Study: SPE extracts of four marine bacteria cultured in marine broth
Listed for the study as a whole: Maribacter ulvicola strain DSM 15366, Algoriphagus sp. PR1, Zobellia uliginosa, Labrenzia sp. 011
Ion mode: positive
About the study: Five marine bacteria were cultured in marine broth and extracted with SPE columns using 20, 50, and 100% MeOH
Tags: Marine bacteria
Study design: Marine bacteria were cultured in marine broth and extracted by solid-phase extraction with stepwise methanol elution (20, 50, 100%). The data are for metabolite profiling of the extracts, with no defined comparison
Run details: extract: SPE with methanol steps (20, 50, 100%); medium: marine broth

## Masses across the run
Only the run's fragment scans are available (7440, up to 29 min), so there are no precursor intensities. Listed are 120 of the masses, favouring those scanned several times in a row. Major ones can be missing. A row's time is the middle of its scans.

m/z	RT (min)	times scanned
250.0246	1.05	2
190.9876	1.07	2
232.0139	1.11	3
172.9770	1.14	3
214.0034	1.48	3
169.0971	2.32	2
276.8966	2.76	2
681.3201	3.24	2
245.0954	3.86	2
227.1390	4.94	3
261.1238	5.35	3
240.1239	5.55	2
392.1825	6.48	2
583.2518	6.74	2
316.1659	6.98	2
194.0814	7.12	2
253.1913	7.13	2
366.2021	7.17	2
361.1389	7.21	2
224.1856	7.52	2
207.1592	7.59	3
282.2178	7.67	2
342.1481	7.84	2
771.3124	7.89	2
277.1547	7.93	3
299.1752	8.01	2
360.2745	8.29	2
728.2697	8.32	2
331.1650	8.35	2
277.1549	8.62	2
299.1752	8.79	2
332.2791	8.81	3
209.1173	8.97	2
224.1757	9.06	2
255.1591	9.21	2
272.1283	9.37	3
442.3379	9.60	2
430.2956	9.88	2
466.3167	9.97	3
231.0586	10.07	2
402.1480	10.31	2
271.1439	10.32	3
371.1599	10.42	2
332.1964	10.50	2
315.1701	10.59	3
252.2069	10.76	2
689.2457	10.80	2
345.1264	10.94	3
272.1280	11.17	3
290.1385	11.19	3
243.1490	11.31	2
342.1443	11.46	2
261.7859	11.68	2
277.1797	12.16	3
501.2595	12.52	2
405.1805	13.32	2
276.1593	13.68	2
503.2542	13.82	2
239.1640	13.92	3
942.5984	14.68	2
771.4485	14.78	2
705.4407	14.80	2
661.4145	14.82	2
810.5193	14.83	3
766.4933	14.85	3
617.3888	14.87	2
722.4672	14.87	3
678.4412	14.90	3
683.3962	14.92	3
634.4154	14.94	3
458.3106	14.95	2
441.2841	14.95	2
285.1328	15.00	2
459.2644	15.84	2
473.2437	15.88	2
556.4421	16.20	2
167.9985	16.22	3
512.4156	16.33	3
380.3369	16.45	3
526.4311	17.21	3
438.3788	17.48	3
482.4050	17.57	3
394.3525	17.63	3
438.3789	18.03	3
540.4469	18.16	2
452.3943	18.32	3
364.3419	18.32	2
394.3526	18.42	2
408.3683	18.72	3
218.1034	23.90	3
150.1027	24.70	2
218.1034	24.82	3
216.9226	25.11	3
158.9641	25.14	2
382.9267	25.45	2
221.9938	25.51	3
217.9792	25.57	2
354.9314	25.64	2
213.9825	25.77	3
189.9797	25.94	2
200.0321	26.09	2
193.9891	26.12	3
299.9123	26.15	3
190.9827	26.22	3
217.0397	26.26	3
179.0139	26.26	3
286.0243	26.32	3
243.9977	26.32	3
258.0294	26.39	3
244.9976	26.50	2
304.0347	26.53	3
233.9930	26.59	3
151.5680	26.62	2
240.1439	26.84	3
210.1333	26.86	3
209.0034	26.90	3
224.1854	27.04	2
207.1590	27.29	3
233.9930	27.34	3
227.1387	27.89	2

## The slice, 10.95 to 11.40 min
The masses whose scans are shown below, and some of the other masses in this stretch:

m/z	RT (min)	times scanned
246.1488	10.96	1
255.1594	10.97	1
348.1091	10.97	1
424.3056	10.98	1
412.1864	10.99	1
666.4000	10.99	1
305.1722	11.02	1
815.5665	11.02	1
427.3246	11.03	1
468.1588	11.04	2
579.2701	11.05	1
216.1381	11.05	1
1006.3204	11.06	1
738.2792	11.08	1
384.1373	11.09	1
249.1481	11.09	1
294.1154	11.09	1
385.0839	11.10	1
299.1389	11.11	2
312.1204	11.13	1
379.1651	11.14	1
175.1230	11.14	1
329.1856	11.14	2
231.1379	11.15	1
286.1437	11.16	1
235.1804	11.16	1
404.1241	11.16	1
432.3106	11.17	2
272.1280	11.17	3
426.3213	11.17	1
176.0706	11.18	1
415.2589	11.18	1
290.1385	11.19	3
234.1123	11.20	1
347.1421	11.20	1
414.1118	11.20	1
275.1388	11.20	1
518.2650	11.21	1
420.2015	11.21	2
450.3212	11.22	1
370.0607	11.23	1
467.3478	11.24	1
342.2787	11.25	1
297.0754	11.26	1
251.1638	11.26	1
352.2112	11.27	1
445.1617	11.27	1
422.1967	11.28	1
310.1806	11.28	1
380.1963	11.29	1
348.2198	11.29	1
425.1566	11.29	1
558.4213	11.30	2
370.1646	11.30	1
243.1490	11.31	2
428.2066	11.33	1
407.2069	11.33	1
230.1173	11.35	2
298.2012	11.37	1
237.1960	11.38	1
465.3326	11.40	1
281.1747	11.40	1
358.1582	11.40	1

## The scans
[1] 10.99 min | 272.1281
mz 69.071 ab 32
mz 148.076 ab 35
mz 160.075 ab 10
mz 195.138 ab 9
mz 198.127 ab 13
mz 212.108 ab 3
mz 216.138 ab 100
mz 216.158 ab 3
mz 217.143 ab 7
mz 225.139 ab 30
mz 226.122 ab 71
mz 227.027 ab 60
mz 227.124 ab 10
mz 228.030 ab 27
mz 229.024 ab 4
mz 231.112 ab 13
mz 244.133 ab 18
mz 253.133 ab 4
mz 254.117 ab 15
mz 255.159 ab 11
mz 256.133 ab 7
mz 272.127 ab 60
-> C16H18NO3+; most likely C16H17NO3 as [M+H]+. No structure assigned.
Peaks:
- 69.071: C5H9+
- 148.076: C9H10NO+
- 160.075: C10H10NO+
- 198.127: C14H16N+ (loss of C2H2O3)
- 216.138: C14H18NO+ (loss of C2O2)
- 226.122: C15H16NO+ (loss of CH2O2)
- 244.133: C15H18NO2+ (loss of CO)
- 254.117: C16H16NO2+ (loss of H2O)
- 272.127: precursor

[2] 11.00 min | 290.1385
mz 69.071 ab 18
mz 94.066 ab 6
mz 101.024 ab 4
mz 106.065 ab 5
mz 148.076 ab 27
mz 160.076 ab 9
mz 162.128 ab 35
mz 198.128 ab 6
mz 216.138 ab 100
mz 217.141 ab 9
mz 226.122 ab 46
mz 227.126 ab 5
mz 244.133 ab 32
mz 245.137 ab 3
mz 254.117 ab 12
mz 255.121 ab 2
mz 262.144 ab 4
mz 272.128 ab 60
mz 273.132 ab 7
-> C16H20NO4+; most likely C16H19NO4 as [M+H]+. No structure assigned. Likely class: Benzene and substituted derivatives.
Peaks:
- 69.071: C5H9+
- 94.066: C6H8N+
- 101.024: C4H5O3+
- 106.065: C7H8N+
- 148.076: C9H10NO+
- 160.076: C10H10NO+
- 162.128: C11H16N+
- 198.128: C14H16N+ (loss of C2H4O4)
- 216.138: C14H18NO+ (loss of C2H2O3)
- 226.122: C15H16NO+ (loss of CH2O2 + H2O)
- 244.133: C15H18NO2+ (loss of CH2O2)
- 254.117: C16H16NO2+ (loss of 2 H2O)
- 262.144: C15H20NO3+ (loss of CO)
- 272.128: C16H18NO3+ (loss of H2O)

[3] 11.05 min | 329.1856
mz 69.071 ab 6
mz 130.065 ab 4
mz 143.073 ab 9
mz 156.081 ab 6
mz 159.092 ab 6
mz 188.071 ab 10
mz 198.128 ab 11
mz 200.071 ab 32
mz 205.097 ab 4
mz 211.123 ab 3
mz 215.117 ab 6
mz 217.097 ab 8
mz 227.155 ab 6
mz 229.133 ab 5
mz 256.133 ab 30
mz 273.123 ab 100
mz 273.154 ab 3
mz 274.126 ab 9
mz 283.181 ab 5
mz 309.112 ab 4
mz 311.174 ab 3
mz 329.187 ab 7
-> C19H25N2O3+; most likely C19H24N2O3 as [M+H]+. No structure assigned.
Peaks:
- 69.071: C5H9+
- 130.065: C9H8N+
- 156.081: C11H10N+
- 159.092: C10H11N2+
- 188.071: C11H10NO2+
- 198.128: C14H16N+
- 200.071: C12H10NO2+
- 215.117: C13H15N2O+
- 217.097: C12H13N2O2+
- 227.155: C15H19N2+
- 229.133: C14H17N2O+
- 256.133: C16H18NO2+ (loss of C3H7NO)
- 273.123: C15H17N2O3+ (loss of C4H8)
- 283.181: C18H23N2O+ (loss of CH2O2)
- 329.187: precursor

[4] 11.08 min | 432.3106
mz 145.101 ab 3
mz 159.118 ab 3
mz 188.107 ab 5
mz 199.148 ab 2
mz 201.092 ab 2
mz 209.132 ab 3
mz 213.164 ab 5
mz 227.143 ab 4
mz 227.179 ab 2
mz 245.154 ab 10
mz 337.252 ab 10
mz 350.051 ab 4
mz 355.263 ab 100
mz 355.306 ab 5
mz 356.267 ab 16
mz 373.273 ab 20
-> Ion formula probably C26H42NO4+.
Peaks:
- 188.107: C12H14NO+
- 213.164: C16H21+
- 227.143: C16H19O+
- 245.154: C16H21O2+
- 337.252: C24H33O+
- 355.263: C24H35O2+ (loss of C2H7NO2)
- 373.273: C24H37O3+ (loss of C2H5NO)

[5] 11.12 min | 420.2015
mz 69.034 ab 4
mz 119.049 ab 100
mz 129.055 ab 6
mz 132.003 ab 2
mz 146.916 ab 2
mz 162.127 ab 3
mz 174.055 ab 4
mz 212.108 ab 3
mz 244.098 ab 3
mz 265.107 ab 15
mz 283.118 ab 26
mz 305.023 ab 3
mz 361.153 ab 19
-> C22H30NO7+; most likely C22H26O7 as [M+NH4]+. No structure assigned.
Peaks:
- 69.034: C4H5O+
- 119.049: C8H7O+
- 129.055: C6H9O3+
- 265.107: C14H17O5+
- 283.118: C14H19O6+
- 361.153: C19H23NO6+•

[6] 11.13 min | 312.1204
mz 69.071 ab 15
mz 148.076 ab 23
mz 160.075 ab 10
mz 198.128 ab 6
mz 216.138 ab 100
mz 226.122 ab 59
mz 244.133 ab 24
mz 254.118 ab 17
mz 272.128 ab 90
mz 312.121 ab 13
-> Elutes with scan 2, and together they fit one molecule, C16H19NO4, as [M+H]+ there and [M+Na]+ here. That would make the ion C16H19NNaO4+.
Peaks:
- 69.071: C5H9+
- 148.076: C9H10NO+
- 160.075: C10H10NO+
- 198.128: C14H16N+
- 216.138: C14H18NO+ (loss of C2HNaO3)
- 226.122: C15H16NO+ (loss of CH3NaO3)
- 244.133: C15H18NO2+ (loss of CHNaO2)
- 254.118: C16H16NO2+
- 272.128: C16H18NO3+ (loss of HNaO)
- 312.121: precursor

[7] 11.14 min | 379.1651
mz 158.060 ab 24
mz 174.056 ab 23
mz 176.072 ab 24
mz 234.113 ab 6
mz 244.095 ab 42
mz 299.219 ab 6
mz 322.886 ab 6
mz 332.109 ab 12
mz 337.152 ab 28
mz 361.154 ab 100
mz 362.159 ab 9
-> Ion formula probably C22H23N2O4+.
Peaks:
- 158.060: C10H8NO+
- 174.056: C10H8NO2+
- 234.113: C13H16NO3+
- 244.095: C14H14NO3+
- 361.154: C22H21N2O3+ (loss of H2O)

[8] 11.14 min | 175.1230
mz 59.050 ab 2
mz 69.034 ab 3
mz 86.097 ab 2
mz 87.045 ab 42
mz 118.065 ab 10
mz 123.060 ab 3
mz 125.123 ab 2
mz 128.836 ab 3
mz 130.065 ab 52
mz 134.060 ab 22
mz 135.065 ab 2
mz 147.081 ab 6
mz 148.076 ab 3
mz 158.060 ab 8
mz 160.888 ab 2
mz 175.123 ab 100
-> Ion formula C11H15N2+; adduct and structure open.

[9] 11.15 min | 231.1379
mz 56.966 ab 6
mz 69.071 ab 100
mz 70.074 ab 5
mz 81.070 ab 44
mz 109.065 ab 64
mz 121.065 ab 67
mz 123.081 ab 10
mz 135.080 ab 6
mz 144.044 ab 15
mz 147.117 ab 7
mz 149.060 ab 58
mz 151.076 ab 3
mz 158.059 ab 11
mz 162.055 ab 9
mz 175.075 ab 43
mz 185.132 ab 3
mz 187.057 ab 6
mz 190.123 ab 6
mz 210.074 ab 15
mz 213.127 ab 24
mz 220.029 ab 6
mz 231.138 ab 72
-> Ion formula C15H19O2+; adduct and structure open.
Peaks:
- 69.071: C5H9+
- 81.070: C6H9+
- 109.065: C7H9O+
- 121.065: C8H9O+
- 123.081: C8H11O+
- 135.080: C9H11O+ (loss of C6H8O)
- 147.117: C11H15+ (loss of C4H4O2)
- 149.060: C9H9O2+ (loss of C6H10)
- 175.075: C11H11O2+ (loss of C4H8)
- 213.127: C15H17O+ (loss of H2O)
- 231.138: precursor

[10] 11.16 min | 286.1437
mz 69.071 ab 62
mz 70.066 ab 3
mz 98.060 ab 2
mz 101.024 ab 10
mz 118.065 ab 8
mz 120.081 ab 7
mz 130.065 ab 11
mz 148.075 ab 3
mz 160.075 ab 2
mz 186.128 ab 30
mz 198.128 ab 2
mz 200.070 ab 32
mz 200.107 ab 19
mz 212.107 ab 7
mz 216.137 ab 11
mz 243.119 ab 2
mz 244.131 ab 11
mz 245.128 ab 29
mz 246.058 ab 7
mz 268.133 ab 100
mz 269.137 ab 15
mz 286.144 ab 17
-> C17H20NO3+; most likely C17H19NO3 as [M+H]+. No structure assigned.
Peaks:
- 69.071: C5H9+
- 101.024: C4H5O3+
- 118.065: C8H8N+
- 120.081: C8H10N+
- 130.065: C9H8N+
- 186.128: C13H16N+
- 200.070: C12H10NO2+ (loss of C5H10O)
- 200.107: C13H14NO+ (loss of C4H6O2)
- 212.107: C14H14NO+ (loss of C3H6O2)
- 216.137: C14H18NO+ (loss of C3H2O2)
- 268.133: C17H18NO2+ (loss of H2O)
- 286.144: precursor
Ranked candidates for C17H19NO3 [M+H]+:
- CC(C)=CCc1ccc2[nH]cc(C(=O)CCC(=O)O)c2c1 (in silico): 0.07
- CC(C)=CCc1ccc2c(C(=O)CCC(=O)O)c[nH]c2c1 (in silico): 0.03
- CC(C)=CCn1cc(C(=O)CCC(=O)O)c2ccccc21 (in silico): 0.03
- other: 0.87

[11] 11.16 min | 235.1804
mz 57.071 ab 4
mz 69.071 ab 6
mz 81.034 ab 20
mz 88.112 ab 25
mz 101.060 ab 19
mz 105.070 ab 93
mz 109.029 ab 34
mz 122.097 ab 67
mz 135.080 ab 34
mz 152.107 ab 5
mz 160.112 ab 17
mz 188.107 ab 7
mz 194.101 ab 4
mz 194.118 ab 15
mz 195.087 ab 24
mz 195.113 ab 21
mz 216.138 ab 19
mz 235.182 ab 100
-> C14H23N2O+; most likely C14H22N2O as [M+H]+. No structure assigned.
Peaks:
- 57.071: C4H9+
- 69.071: C5H9+
- 81.034: C5H5O+
- 88.112: C5H14N+
- 105.070: C8H9+
- 122.097: C8H12N+
- 135.080: C9H11O+
- 152.107: C9H14NO+ (loss of C5H9N)
- 160.112: C11H14N+ (loss of C3H9NO)
- 235.182: precursor
Ranked candidates for C14H22N2O [M+H]+:
- 2-(tert-butylamino)-N-(2-phenylethyl)acetamide, CC(C)(C)NCC(=O)NCCc1ccccc1: 0.17
- 1-pentyl-3-(2-phenylethyl)urea, CCCCCNC(=O)NCCc1ccccc1: 0.10
- 4-amino-4-methyl-N-(2-phenylethyl)pentanamide, CC(C)(N)CCC(=O)NCCc1ccccc1: 0.07
- other: 0.66

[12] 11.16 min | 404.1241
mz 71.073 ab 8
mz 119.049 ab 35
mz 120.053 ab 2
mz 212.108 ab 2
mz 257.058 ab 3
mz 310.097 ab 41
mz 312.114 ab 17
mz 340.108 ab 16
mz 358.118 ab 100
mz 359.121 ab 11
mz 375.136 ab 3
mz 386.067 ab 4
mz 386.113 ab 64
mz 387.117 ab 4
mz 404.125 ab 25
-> C22H18N3O5+; most likely C22H17N3O5 as [M+H]+. No structure assigned.
Peaks:
- 119.049: C8H7O+
- 310.097: C20H12N3O+ (loss of C2H6O4)
- 312.114: C20H14N3O+ (loss of C2H4O4)
- 340.108: C21H14N3O2+ (loss of CH2O2 + H2O)
- 358.118: C21H16N3O3+ (loss of CH2O2)
- 386.113: C22H16N3O4+ (loss of H2O)
- 404.125: precursor

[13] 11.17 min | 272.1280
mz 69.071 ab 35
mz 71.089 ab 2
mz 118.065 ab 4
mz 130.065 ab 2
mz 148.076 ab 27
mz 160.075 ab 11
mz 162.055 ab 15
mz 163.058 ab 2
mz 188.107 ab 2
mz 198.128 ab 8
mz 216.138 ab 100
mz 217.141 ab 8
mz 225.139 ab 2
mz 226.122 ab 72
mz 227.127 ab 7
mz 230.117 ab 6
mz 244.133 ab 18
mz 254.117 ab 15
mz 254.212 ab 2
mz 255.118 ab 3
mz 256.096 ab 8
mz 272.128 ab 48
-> Ion formula C16H18NO3+; adduct and structure open.
Peaks:
- 69.071: C5H9+
- 148.076: C9H10NO+
- 160.075: C10H10NO+
- 162.055: C9H8NO2+
- 198.128: C14H16N+ (loss of C2H2O3)
- 216.138: C14H18NO+ (loss of C2O2)
- 226.122: C15H16NO+ (loss of CH2O2)
- 230.117: C14H16NO2+ (loss of C2H2O)
- 244.133: C15H18NO2+ (loss of CO)
- 254.117: C16H16NO2+ (loss of H2O)
- 256.096: C15H14NO3+ (loss of CH4)
- 272.128: precursor

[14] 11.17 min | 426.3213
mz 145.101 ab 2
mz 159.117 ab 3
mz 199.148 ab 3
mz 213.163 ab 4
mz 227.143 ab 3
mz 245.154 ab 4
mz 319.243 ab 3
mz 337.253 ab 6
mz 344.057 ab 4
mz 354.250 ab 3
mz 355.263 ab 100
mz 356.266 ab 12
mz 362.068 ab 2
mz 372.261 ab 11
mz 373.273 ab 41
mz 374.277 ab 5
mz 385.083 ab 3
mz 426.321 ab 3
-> Tentative: cholic acid (C24H40O5, [M+NH4]+), CC(CCC(=O)O)C1CCC2C3C(O)CC4CC(O)CCC4(C)C3CC(O)C12C, or a close isomer.
Peaks:
- 159.117: C12H15+
- 213.163: C16H21+
- 227.143: C16H19O+
- 337.253: C24H33O+
- 355.263: C24H35O2+
- 373.273: C24H37O3+ (loss of 2 H2O + NH3)
- 426.321: precursor

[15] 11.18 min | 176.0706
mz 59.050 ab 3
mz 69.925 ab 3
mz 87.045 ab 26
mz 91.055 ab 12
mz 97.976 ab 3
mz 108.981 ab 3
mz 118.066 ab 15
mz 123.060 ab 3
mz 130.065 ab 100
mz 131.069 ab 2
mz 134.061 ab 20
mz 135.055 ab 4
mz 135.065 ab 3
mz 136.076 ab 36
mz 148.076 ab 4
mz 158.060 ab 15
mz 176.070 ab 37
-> Ion formula C10H10NO2+; adduct and structure open.
Peaks:
- 87.045: C4H7O2+ (loss of C6H3N)
- 91.055: C7H7+ (loss of C3H3NO2)
- 118.066: C8H8N+ (loss of C2H2O2)
- 130.065: C9H8N+ (loss of CH2O2)
- 134.061: C8H8NO+ (loss of C2H2O)
- 148.076: C9H10NO+ (loss of CO)
- 158.060: C10H8NO+ (loss of H2O)
- 176.070: precursor

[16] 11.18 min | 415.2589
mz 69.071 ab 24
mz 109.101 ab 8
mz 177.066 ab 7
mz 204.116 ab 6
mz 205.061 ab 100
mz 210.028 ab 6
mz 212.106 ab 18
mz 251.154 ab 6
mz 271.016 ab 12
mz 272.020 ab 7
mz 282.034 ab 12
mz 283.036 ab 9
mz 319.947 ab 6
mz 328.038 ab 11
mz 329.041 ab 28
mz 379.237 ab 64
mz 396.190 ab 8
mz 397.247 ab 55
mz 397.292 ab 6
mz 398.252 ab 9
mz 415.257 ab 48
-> Mass differences fit H2O to 397.247, 2 H2O to 379.237. Candidate ion formulas, none certain: C24H35N2O4+ 0.70. The first would be C24H34N2O4 as [M+H]+. Under C24H35N2O4+: assigned product ions: 397.247 C24H33N2O3+, 379.237 C24H31N2O2+, 251.154 C17H19N2+, 205.061 C10H9N2O3+, 177.066 C9H9N2O2+, 109.101 C8H13+, 69.071 C5H9+. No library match.

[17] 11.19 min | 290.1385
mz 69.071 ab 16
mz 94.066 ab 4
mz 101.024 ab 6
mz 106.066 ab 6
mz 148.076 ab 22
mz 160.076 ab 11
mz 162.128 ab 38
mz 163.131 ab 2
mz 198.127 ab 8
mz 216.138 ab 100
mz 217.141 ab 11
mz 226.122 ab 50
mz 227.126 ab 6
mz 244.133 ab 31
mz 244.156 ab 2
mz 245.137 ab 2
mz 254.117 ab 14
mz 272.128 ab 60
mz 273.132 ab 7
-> C16H20NO4+; most likely C16H19NO4 as [M+H]+. No structure assigned.
Peaks:
- 69.071: C5H9+
- 94.066: C6H8N+
- 101.024: C4H5O3+
- 106.066: C7H8N+
- 148.076: C9H10NO+
- 160.076: C10H10NO+
- 162.128: C11H16N+
- 198.127: C14H16N+ (loss of C2H4O4)
- 216.138: C14H18NO+ (loss of C2H2O3)
- 226.122: C15H16NO+ (loss of CH2O2 + H2O)
- 244.133: C15H18NO2+ (loss of CH2O2)
- 254.117: C16H16NO2+ (loss of 2 H2O)
- 272.128: C16H18NO3+ (loss of H2O)

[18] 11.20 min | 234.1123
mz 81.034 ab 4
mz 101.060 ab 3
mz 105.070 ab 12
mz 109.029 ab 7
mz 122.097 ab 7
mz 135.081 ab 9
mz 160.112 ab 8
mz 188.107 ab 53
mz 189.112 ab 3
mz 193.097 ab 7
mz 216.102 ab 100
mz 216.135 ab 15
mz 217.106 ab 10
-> C13H16NO3+; most likely C13H15NO3 as [M+H]+. No structure assigned.
Peaks:
- 105.070: C8H9+
- 109.029: C6H5O2+
- 122.097: C8H12N+
- 135.081: C9H11O+ (loss of C4H5NO2)
- 160.112: C11H14N+ (loss of C2H2O3)
- 188.107: C12H14NO+ (loss of CH2O2)
- 216.102: C13H14NO2+ (loss of H2O)

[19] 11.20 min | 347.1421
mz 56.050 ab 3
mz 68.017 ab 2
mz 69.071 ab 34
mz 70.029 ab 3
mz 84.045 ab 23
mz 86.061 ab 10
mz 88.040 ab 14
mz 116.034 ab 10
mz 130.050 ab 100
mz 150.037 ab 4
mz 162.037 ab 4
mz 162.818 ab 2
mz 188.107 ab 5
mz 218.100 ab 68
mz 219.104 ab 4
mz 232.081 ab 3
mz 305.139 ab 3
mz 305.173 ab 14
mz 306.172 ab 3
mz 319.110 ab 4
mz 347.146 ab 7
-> Mass differences fit C5H7NO3 to 218.100. Candidate ion formulas, none certain: C18H23N2O3S+ 0.56. The first would be C18H22N2O3S as [M+H]+. Under C18H23N2O3S+: fragment formulas: 218.100 C13H16NS+, 188.107 C12H14NO+, 162.037 C9H8NS+, 150.037 C8H8NS+, 130.050 C5H8NO3+, 116.034 C4H6NO3+, 88.040 C3H6NO2+, 86.061 C4H8NO+, 84.045 C4H6NO+, 69.071 C5H9+. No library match.

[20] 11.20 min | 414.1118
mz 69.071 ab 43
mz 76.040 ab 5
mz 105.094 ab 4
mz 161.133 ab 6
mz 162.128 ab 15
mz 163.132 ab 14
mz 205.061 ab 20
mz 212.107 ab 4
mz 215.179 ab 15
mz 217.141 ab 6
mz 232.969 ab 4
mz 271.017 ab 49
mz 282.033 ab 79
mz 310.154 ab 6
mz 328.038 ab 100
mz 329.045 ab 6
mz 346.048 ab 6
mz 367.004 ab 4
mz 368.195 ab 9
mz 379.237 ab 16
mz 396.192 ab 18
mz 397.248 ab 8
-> Candidate ion formulas, none certain: C20H20N3O5S+ 0.58. The first would be C20H19N3O5S as [M+H]+. Under C20H20N3O5S+: fragments: 346.048 C15H12N3O5S+, 328.038 C15H10N3O4S+, 310.154 C18H20N3O2+, 282.033 C14H8N3O2S+, 271.017 C13H7N2O3S+, 205.061 C10H9N2O3+, 76.040 C2H6NO2+, 69.071 C5H9+. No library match.

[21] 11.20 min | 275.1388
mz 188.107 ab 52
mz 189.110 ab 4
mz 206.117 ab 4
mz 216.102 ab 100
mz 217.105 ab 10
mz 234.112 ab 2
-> Ion formula probably C15H19N2O3+.
Peaks:
- 188.107: C12H14NO+ (loss of C3H5NO2)
- 206.117: C12H16NO2+ (loss of C3H3NO)
- 216.102: C13H14NO2+ (loss of C2H5NO)

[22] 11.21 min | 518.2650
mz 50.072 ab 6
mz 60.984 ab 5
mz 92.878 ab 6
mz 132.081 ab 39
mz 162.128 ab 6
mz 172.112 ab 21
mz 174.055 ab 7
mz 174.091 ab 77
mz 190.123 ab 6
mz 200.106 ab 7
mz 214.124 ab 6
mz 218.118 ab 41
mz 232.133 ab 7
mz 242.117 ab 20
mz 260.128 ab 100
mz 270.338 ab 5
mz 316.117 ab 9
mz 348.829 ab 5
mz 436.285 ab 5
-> Ion formula probably C30H36N3O5+.
Peaks:
- 132.081: C9H10N+
- 162.128: C11H16N+
- 172.112: C12H14N+
- 174.055: C10H8NO2+
- 174.091: C11H12NO+
- 190.123: C12H16NO+
- 200.106: C13H14NO+
- 218.118: C13H16NO2+
- 232.133: C14H18NO2+
- 242.117: C15H16NO2+
- 260.128: C15H18NO3+
- 316.117: C17H18NO5+

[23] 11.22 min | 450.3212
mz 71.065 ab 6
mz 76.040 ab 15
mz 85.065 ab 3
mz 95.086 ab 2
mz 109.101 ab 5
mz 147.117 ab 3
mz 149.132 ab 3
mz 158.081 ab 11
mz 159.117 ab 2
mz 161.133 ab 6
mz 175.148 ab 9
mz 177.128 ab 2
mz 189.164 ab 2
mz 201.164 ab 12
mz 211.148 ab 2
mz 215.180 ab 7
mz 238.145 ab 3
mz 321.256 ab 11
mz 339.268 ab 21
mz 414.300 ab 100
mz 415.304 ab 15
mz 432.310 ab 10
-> [M+H]+ of C26H43NO5. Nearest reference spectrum Glycoursodeoxycholic acid, C1CC2(C)C(C(C)CCC(=O)NCC(=O)O)CCC2C2C(O)CC3CC(O)CCC3(C)C12; the fit is partial, so an isomer is as likely. The isomer glycodeoxycholic acid (CC(CCC(=O)NCC(=O)O)C1CCC2C3CCC4CC(O)CCC4(C)C3CC(O)C12C) fits about as well.
Peaks:
- 76.040: C2H6NO2+
- 149.132: C11H17+
- 158.081: C7H12NO3+
- 161.133: C12H17+
- 175.148: C13H19+
- 189.164: C14H21+
- 201.164: C15H21+
- 215.180: C16H23+
- 238.145: C13H20NO3+
- 321.256: C24H33+
- 339.268: C24H35O+
- 414.300: C26H40NO3+ (loss of 2 H2O)
- 432.310: C26H42NO4+ (loss of H2O)

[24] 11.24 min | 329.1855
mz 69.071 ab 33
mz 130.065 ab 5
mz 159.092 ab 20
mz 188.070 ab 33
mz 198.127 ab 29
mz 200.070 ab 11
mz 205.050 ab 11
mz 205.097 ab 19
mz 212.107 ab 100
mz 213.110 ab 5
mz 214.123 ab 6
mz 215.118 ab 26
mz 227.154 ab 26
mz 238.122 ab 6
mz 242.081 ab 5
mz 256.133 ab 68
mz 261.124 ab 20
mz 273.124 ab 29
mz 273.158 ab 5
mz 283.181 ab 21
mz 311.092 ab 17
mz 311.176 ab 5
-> C19H25N2O3+; most likely C19H24N2O3 as [M+H]+. No structure assigned.
Peaks:
- 69.071: C5H9+
- 130.065: C9H8N+
- 159.092: C10H11N2+
- 188.070: C11H10NO2+
- 198.127: C14H16N+
- 200.070: C12H10NO2+
- 205.097: C11H13N2O2+
- 212.107: C14H14NO+
- 214.123: C14H16NO+
- 215.118: C13H15N2O+
- 227.154: C15H19N2+
- 238.122: C16H16NO+ (loss of C3H9NO2)
- 242.081: C14H12NO3+ (loss of C5H13N)
- 256.133: C16H18NO2+ (loss of C3H7NO)
- 261.124: C14H17N2O3+ (loss of C5H8)
- 273.124: C15H17N2O3+ (loss of C4H8)
- 273.158: C16H21N2O2+ (loss of C3H4O)
- 283.181: C18H23N2O+ (loss of CH2O2)
- 311.176: C19H23N2O2+ (loss of H2O)

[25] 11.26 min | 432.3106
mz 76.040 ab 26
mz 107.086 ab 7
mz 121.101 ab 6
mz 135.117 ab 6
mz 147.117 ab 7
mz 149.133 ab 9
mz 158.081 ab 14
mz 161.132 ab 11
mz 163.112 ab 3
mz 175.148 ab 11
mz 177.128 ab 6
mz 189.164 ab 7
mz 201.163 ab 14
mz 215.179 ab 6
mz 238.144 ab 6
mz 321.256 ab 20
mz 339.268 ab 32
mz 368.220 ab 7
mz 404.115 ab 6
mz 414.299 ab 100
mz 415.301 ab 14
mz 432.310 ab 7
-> Comes out with scan 23, and the two masses fit one molecule, C26H43NO5, as [M+H]+ there and [M+H-H2O]+ here. That would make the ion C26H42NO4+.
Peaks:
- 76.040: C2H6NO2+
- 107.086: C8H11+
- 121.101: C9H13+
- 135.117: C10H15+
- 147.117: C11H15+
- 149.133: C11H17+
- 158.081: C7H12NO3+
- 161.132: C12H17+
- 175.148: C13H19+
- 177.128: C12H17O+
- 189.164: C14H21+
- 201.163: C15H21+
- 215.179: C16H23+
- 238.144: C13H20NO3+
- 321.256: C24H33+
- 339.268: C24H35O+ (loss of C2H7NO3)
- 414.299: C26H40NO3+ (loss of H2O)
- 432.310: precursor

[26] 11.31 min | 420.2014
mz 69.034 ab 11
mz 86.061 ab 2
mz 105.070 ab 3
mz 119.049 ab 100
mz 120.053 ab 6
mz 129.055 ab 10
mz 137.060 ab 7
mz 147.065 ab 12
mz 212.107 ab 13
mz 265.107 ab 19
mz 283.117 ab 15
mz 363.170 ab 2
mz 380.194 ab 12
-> C22H30NO7+; most likely C22H26O7 as [M+NH4]+. No structure assigned.
Peaks:
- 69.034: C4H5O+
- 119.049: C8H7O+
- 129.055: C6H9O3+
- 137.060: C8H9O2+
- 147.065: C6H11O4+
- 212.107: C14H14NO+
- 265.107: C14H17O5+
- 283.117: C14H19O6+

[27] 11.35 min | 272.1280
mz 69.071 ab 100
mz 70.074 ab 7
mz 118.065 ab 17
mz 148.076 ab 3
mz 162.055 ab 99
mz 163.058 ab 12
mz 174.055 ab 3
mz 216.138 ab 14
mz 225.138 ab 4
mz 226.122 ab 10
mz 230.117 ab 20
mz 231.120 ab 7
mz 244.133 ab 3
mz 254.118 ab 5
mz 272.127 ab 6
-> Ion formula C16H18NO3+; adduct and structure open.
Peaks:
- 69.071: C5H9+
- 118.065: C8H8N+
- 162.055: C9H8NO2+
- 216.138: C14H18NO+ (loss of C2O2)
- 226.122: C15H16NO+ (loss of CH2O2)
- 230.117: C14H16NO2+ (loss of C2H2O)
- 254.118: C16H16NO2+ (loss of H2O)
- 272.127: precursor

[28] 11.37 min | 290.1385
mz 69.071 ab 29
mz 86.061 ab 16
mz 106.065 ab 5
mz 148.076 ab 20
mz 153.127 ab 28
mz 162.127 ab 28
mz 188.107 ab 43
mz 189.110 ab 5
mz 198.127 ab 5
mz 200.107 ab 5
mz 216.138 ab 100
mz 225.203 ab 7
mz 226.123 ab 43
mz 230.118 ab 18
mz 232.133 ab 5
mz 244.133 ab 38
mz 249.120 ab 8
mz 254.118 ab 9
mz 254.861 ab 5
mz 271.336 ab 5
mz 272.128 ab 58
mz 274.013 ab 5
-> C16H20NO4+; most likely C16H19NO4 as [M+H]+. No structure assigned.
Peaks:
- 69.071: C5H9+
- 86.061: C4H8NO+
- 106.065: C7H8N+
- 148.076: C9H10NO+
- 153.127: C10H17O+
- 162.127: C11H16N+
- 188.107: C12H14NO+
- 198.127: C14H16N+ (loss of C2H4O4)
- 200.107: C13H14NO+ (loss of C3H6O3)
- 216.138: C14H18NO+ (loss of C2H2O3)
- 226.123: C15H16NO+ (loss of CH2O2 + H2O)
- 230.118: C14H16NO2+ (loss of C2H4O2)
- 232.133: C14H18NO2+ (loss of C2H2O2)
- 244.133: C15H18NO2+ (loss of CH2O2)
- 254.118: C16H16NO2+ (loss of 2 H2O)
- 272.128: C16H18NO3+ (loss of H2O)

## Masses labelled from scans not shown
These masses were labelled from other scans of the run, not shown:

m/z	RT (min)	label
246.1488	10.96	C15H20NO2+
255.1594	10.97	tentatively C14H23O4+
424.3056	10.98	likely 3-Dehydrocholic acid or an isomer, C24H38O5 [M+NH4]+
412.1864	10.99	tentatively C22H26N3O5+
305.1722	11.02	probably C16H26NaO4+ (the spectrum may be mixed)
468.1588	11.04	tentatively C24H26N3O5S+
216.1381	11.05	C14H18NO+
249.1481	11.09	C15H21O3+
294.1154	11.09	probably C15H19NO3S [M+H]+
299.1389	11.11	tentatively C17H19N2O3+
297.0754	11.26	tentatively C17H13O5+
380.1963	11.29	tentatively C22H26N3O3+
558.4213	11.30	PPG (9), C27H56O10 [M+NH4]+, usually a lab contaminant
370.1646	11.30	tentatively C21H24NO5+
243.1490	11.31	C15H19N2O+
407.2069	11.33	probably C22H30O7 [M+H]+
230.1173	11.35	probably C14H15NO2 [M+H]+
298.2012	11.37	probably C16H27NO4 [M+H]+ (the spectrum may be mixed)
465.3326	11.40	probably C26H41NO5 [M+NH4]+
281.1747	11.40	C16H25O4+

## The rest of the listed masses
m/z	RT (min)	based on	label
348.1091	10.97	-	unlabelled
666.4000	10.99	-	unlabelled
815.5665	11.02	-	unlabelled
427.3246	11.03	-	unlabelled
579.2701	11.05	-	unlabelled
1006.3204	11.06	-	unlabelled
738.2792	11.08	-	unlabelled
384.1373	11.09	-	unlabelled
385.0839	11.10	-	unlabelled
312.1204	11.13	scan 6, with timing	probably [M+Na]+ of the molecule that gives 290.1385 (C16H19NO4)
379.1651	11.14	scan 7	tentatively C22H23N2O4+
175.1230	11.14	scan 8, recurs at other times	probably C11H15N2+ (perhaps background, or a peak's tail)
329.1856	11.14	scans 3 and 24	probably C19H24N2O3 [M+H]+
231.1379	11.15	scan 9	C15H19O2+
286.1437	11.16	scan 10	probably C17H19NO3 [M+H]+
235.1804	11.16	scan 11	probably C14H22N2O [M+H]+
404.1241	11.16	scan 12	probably C22H17N3O5 [M+H]+
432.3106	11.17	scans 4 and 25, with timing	probably [M+H-H2O]+ of the molecule that gives 450.3212 (tentatively Glycoursodeoxycholic acid or an isomer)
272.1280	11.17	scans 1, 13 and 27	probably C16H17NO3 [M+H]+
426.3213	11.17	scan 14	tentatively cholic acid or an isomer, C24H40O5 [M+NH4]+
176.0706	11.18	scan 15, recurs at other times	C10H10NO2+ (perhaps background, or a peak's tail)
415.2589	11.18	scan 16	unlabelled
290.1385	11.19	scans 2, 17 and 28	probably C16H19NO4 [M+H]+
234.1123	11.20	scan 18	probably C13H15NO3 [M+H]+
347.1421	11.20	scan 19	unlabelled
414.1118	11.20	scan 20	unlabelled
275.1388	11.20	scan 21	tentatively C15H19N2O3+
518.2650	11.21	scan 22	tentatively C30H36N3O5+
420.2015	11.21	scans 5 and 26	probably C22H26O7 [M+NH4]+
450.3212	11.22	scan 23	tentatively Glycoursodeoxycholic acid or an isomer, C26H43NO5 [M+H]+
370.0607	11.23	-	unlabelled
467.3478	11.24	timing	probably [M+NH4]+ of the molecule that gives 450.3212 (tentatively Glycoursodeoxycholic acid or an isomer)
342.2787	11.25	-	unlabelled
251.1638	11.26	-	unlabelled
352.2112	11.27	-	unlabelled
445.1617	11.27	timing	probably [M+K]+ of the molecule that gives 407.2069 (C22H30O7)
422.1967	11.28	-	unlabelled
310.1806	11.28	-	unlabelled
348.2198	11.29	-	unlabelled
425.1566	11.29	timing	probably [M+Na]+ of the molecule that gives 420.2015 (C22H26O7)
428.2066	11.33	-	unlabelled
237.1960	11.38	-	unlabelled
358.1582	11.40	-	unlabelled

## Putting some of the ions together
- At 11.19 min, 2 masses probably come from one molecule, C16H19NO4: 290.1385 [M+H]+ and 312.1204 [M+Na]+.
- At 11.21 min, 2 masses probably come from one molecule, C22H26O7: 420.2015 [M+NH4]+ and 425.1566 [M+Na]+.
- At 11.22 min, 3 masses probably come from one molecule, tentatively Glycoursodeoxycholic acid or an isomer (C26H43NO5): 450.3212 [M+H]+, 467.3478 [M+NH4]+ and 432.3106 [M+H-H2O]+.
- At 11.33 min, 2 masses probably come from one molecule, C22H30O7: 407.2069 [M+H]+ and 445.1617 [M+K]+.